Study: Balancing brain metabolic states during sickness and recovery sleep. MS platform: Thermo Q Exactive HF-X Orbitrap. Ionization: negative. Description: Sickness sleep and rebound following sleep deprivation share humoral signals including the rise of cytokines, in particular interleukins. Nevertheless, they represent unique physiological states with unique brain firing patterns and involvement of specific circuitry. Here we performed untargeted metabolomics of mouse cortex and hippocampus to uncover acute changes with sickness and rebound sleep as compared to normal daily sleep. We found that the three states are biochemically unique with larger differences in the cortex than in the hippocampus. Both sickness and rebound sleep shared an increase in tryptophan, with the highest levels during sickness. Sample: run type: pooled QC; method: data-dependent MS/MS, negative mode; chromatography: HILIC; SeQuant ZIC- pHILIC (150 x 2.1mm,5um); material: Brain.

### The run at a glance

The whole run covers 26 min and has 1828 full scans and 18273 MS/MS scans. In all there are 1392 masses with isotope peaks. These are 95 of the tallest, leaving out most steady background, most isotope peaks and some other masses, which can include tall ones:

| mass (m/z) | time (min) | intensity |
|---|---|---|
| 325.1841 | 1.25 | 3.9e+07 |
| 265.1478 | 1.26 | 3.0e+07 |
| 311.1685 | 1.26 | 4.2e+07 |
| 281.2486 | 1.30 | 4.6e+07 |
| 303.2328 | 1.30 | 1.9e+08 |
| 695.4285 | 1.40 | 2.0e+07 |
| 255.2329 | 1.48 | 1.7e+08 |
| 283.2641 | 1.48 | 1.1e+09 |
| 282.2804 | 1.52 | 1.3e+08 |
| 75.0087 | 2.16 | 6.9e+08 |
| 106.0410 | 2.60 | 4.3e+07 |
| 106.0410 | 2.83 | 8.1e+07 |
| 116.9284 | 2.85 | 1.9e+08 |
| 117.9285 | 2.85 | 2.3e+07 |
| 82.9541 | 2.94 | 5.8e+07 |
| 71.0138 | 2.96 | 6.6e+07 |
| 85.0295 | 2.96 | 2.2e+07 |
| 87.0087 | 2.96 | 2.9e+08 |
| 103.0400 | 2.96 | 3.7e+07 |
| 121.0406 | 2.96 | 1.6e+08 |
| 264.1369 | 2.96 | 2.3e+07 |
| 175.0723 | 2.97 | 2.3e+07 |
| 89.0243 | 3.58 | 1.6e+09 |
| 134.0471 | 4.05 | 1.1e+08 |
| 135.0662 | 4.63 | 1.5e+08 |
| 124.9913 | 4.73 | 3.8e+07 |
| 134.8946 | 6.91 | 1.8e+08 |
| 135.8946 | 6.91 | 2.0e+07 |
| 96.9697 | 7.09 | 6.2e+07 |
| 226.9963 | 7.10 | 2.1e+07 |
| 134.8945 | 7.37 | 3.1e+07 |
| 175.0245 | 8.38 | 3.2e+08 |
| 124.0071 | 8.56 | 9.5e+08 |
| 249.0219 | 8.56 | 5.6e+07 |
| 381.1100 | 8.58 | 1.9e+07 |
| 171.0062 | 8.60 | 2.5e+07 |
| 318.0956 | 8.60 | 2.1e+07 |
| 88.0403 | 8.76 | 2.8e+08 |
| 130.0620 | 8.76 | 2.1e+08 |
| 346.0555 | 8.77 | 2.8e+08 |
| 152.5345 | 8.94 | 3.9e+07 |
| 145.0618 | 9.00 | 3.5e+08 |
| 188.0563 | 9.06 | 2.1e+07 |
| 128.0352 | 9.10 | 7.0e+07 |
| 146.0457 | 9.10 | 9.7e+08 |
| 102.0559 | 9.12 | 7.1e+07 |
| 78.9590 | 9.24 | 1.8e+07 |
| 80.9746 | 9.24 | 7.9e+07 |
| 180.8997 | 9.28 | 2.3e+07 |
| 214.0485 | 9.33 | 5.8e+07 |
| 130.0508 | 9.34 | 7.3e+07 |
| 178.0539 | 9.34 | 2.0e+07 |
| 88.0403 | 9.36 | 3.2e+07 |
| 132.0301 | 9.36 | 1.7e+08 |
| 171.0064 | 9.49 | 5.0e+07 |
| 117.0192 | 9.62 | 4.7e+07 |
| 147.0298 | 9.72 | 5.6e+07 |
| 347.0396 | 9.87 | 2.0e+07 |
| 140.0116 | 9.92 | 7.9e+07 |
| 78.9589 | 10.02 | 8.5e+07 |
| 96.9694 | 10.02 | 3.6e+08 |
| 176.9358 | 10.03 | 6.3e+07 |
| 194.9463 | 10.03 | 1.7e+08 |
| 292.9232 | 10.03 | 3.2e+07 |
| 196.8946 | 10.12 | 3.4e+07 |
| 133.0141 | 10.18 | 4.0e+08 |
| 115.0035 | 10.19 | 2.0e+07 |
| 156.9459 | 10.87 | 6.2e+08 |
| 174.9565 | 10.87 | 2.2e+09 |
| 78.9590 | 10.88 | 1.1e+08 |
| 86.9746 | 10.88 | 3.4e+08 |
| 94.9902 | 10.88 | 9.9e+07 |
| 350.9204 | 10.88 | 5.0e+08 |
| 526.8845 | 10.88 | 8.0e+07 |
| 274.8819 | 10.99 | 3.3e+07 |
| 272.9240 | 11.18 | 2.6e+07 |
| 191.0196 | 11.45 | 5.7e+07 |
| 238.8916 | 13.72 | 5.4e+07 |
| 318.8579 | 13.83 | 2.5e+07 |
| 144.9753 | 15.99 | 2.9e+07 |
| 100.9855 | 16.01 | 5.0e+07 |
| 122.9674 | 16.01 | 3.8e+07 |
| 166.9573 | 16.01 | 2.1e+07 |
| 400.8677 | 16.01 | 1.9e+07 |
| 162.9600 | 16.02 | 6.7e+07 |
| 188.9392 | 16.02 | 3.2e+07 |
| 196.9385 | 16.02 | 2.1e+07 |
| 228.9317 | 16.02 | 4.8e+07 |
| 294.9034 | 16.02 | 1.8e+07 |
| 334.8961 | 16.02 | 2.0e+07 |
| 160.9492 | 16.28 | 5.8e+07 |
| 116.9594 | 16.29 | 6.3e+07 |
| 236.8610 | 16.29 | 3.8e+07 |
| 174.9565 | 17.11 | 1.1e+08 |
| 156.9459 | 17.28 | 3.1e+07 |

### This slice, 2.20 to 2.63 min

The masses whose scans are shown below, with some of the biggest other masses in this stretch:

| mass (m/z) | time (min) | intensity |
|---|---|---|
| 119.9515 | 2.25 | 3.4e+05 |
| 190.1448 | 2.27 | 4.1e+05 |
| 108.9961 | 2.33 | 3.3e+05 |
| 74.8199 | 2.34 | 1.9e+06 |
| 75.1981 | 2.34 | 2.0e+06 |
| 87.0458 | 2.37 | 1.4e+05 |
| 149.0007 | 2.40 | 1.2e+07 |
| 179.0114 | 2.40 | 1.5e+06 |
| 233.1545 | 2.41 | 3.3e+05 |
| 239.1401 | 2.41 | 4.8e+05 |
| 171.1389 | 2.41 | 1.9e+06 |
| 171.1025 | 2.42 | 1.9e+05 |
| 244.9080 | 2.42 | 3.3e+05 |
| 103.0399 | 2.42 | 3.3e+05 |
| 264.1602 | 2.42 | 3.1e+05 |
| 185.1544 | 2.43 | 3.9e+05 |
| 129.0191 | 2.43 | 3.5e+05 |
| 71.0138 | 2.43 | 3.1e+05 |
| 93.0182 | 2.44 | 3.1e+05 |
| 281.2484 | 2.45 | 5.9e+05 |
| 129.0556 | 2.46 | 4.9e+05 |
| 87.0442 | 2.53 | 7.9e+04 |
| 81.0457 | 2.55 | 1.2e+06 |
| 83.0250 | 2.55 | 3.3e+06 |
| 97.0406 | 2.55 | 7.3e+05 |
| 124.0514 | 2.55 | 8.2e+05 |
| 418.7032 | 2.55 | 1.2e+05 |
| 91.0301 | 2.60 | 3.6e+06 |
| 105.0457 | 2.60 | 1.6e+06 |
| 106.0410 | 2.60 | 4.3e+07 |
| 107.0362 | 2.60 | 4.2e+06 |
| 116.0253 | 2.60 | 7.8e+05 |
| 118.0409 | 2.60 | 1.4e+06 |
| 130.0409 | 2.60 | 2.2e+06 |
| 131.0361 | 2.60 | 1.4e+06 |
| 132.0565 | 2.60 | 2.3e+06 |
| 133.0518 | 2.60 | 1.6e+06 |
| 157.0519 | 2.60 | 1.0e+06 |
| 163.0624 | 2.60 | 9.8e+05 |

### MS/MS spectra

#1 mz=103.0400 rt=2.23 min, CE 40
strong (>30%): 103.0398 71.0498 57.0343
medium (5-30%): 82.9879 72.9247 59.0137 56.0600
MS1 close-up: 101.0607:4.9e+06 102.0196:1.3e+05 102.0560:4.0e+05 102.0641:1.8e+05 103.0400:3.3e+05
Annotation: The ion is C4H7O3-. Confidence 1.00.
Fragment ions:
57.0343 C3H5O- (CH2O2 lost)
59.0137 C2H3O2- (C2H4O lost)
103.0398 precursor

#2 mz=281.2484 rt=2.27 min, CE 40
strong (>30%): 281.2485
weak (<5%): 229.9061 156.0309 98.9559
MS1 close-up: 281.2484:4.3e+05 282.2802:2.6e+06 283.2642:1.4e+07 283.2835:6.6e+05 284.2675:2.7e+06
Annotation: The ion is C18H33O2-.

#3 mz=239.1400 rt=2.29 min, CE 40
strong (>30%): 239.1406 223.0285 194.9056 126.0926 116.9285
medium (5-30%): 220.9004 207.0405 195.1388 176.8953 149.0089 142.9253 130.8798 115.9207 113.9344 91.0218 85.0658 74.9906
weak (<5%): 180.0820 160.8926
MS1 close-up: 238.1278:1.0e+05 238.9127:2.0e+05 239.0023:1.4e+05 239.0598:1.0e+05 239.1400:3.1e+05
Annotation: No confident formula. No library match. The spectrum may be mixed.

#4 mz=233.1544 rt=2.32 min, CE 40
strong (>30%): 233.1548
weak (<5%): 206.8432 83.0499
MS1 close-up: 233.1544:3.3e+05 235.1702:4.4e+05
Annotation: The ion is C15H21O2-. This scan alone may not settle the call. Confidence 0.97.
Fragment ions:
83.0499 C5H7O-
233.1548 precursor
Structure candidates for C15H22O2 [M-H]-, most likely first:
3,5-Di-tert-butylsalicylaldehyde, CC(C)(C)c1cc(C=O)c(O)c(C(C)(C)C)c1 25%
not listed 75%

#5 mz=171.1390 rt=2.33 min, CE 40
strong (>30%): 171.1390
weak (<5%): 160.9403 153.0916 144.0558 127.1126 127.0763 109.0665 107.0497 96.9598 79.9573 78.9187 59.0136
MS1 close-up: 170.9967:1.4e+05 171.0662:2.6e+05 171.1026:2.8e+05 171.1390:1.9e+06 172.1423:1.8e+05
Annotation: Likely formula C10H20O2 ([M-H]-, ion C10H19O2-). Confidence 0.95.
Fragment ions:
59.0136 C2H3O2-
109.0665 C7H9O-
127.0763 C7H11O2- (C3H8 lost)
127.1126 C8H15O- (C2H4O lost)
171.1390 precursor

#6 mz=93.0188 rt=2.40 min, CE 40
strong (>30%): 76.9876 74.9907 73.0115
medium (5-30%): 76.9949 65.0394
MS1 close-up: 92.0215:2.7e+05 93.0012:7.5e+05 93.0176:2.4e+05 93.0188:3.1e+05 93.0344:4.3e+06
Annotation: Precursor loses HF to 73.0115. No confident formula. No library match. The spectrum may be mixed.

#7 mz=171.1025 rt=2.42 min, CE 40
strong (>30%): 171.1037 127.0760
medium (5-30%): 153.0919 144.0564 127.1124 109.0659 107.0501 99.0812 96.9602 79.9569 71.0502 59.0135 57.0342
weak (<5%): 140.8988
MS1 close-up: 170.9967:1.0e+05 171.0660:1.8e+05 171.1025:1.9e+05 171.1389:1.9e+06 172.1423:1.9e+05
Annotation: Ion formula probably C9H15O3-. This scan alone may not settle the call. Confidence 0.88. The spectrum may be mixed.
Fragment ions:
57.0342 C3H5O-
59.0135 C2H3O2-
71.0502 C4H7O-
99.0812 C6H11O- (C3H4O2 lost)
107.0501 C7H7O-
109.0659 C7H9O- (C2H6O2 lost)
127.0760 C7H11O2- (C2H4O lost)
127.1124 C8H15O- (CO2 lost)
153.0919 C9H13O2- (H2O lost)
171.1037 precursor

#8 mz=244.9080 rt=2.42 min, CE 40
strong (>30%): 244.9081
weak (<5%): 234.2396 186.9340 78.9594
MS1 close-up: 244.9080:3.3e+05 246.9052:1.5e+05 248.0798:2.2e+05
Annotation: Ion formula probably C8Cl3N2O-.

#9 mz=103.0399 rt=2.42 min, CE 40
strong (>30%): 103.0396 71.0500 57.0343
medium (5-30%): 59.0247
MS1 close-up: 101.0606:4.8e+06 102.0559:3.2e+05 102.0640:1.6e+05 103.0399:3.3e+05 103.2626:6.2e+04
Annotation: The ion is C4H7O3-. Confidence 1.00.
Fragment ions:
57.0343 C3H5O- (CH2O2 lost)
103.0396 precursor

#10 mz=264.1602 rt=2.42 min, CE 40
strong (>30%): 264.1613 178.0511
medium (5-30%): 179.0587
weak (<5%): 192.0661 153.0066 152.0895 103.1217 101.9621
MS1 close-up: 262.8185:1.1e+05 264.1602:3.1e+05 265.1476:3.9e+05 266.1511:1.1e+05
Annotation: Likely formula C15H23NO3 ([M-H]-, ion C15H22NO3-). Confidence 0.98.
Fragment ions:
178.0511 C9H8NO3- (C6H14 lost)
192.0661 C10H10NO3- (C5H12 lost)
264.1613 precursor

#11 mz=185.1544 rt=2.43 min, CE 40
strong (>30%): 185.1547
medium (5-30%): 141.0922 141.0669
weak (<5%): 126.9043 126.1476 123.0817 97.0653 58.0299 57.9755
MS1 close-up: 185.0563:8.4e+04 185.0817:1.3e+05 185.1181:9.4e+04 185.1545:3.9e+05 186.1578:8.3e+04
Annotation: The ion is C11H21O2-. This scan alone may not settle the call.

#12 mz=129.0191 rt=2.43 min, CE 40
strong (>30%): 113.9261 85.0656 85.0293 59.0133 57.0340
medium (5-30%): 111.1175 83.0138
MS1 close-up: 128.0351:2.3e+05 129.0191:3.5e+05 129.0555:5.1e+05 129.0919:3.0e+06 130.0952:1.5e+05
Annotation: The ion is C5H5O4-. Confidence 1.00.
Fragment ions:
57.0340 C3H5O- (C2O3 lost)
59.0133 C2H3O2- (C3H2O2 lost)
83.0138 C4H3O2- (CH2O2 lost)
85.0293 C4H5O2- (CO2 lost)

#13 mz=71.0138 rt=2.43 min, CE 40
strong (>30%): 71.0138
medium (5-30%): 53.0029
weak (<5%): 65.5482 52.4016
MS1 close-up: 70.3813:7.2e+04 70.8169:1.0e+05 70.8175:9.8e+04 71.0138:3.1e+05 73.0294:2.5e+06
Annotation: The ion is C3H3O2-. May be an in-source fragment. Confidence 0.98.
Fragment ions:
53.0029 C3HO- (H2O lost)
71.0138 precursor

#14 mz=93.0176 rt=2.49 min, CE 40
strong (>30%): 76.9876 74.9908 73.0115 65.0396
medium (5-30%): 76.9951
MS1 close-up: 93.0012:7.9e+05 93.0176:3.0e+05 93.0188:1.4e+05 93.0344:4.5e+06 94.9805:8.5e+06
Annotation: Precursor loses HF to 73.0115. No confident formula. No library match. The spectrum may be mixed.

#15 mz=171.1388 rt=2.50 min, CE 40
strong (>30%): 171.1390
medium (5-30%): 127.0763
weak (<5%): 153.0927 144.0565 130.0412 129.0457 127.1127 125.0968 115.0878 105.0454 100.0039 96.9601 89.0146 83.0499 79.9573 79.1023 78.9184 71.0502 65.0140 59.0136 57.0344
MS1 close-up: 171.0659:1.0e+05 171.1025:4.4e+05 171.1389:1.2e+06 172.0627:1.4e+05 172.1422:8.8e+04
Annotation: The ion is C10H19O2-. This scan alone may not settle the call.

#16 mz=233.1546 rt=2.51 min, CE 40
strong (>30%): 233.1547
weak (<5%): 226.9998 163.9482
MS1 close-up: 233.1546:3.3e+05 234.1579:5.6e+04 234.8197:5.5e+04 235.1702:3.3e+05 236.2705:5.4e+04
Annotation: The ion is C15H21O2-. This scan alone may not settle the call.

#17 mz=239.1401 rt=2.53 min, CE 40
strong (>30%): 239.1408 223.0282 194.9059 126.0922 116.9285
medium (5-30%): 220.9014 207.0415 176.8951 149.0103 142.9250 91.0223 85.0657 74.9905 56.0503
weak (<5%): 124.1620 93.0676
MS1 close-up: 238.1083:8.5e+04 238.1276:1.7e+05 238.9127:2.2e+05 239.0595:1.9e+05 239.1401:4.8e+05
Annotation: No confident formula. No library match. The spectrum may be mixed.

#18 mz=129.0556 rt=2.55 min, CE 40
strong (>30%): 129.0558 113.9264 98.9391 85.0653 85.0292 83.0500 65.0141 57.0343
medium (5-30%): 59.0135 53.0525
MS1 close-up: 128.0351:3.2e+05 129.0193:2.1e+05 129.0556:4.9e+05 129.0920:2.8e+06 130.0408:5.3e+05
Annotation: The ion is C6H9O3-. The spectrum may be mixed.

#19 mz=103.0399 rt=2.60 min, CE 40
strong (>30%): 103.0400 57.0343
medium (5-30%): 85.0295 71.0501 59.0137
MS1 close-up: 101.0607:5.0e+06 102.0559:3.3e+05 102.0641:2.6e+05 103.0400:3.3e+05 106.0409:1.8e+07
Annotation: The ion is C4H7O3-. Confidence 1.00.
Fragment ions:
57.0343 C3H5O- (CH2O2 lost)
59.0137 C2H3O2- (C2H4O lost)
85.0295 C4H5O2- (H2O lost)
103.0400 precursor

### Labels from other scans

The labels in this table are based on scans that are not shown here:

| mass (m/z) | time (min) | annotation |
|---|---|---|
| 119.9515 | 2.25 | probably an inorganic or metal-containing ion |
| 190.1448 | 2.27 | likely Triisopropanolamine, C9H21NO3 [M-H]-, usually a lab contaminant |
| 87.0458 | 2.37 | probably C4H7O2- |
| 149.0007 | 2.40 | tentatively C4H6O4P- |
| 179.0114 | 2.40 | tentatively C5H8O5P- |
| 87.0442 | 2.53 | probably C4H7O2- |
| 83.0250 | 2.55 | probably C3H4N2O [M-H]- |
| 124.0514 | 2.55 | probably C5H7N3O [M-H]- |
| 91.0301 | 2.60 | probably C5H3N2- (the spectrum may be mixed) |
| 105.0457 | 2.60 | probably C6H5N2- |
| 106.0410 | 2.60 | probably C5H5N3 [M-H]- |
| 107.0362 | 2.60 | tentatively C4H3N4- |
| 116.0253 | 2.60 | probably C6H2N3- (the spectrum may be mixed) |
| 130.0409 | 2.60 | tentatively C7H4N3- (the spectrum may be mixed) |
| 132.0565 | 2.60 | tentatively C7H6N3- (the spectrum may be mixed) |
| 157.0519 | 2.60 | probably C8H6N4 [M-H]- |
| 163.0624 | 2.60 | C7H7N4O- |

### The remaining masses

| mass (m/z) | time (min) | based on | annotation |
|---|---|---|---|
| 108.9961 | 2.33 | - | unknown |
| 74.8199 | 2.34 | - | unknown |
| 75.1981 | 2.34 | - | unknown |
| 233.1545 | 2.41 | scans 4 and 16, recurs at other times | probably C15H21O2- (perhaps background, or a peak's tail) |
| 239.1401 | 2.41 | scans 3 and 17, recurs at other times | unknown (perhaps background, or a peak's tail) |
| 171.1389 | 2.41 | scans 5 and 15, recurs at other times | probably C10H20O2 [M-H]- (perhaps background, or a peak's tail) |
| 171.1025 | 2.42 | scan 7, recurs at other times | tentatively C9H15O3- (the spectrum may be mixed) (perhaps background, or a peak's tail) |
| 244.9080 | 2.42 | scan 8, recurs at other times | tentatively C8Cl3N2O- (perhaps background, or a peak's tail) |
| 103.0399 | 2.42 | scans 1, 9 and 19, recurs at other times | C4H7O3- (perhaps background, or a peak's tail) |
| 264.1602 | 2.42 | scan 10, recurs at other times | probably C15H23NO3 [M-H]- (perhaps background, or a peak's tail) |
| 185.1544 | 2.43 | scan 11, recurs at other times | probably C11H21O2- (perhaps background, or a peak's tail) |
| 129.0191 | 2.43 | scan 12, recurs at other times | C5H5O4- (perhaps background, or a peak's tail) |
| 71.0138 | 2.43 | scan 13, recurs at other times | probably C3H3O2- (perhaps background, or a peak's tail) |
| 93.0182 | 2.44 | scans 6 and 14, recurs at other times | unknown (perhaps background, or a peak's tail) |
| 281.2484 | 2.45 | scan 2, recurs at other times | probably C18H33O2- (perhaps background, or a peak's tail) |
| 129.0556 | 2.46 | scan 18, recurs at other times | probably C6H9O3- (the spectrum may be mixed) (perhaps background, or a peak's tail) |
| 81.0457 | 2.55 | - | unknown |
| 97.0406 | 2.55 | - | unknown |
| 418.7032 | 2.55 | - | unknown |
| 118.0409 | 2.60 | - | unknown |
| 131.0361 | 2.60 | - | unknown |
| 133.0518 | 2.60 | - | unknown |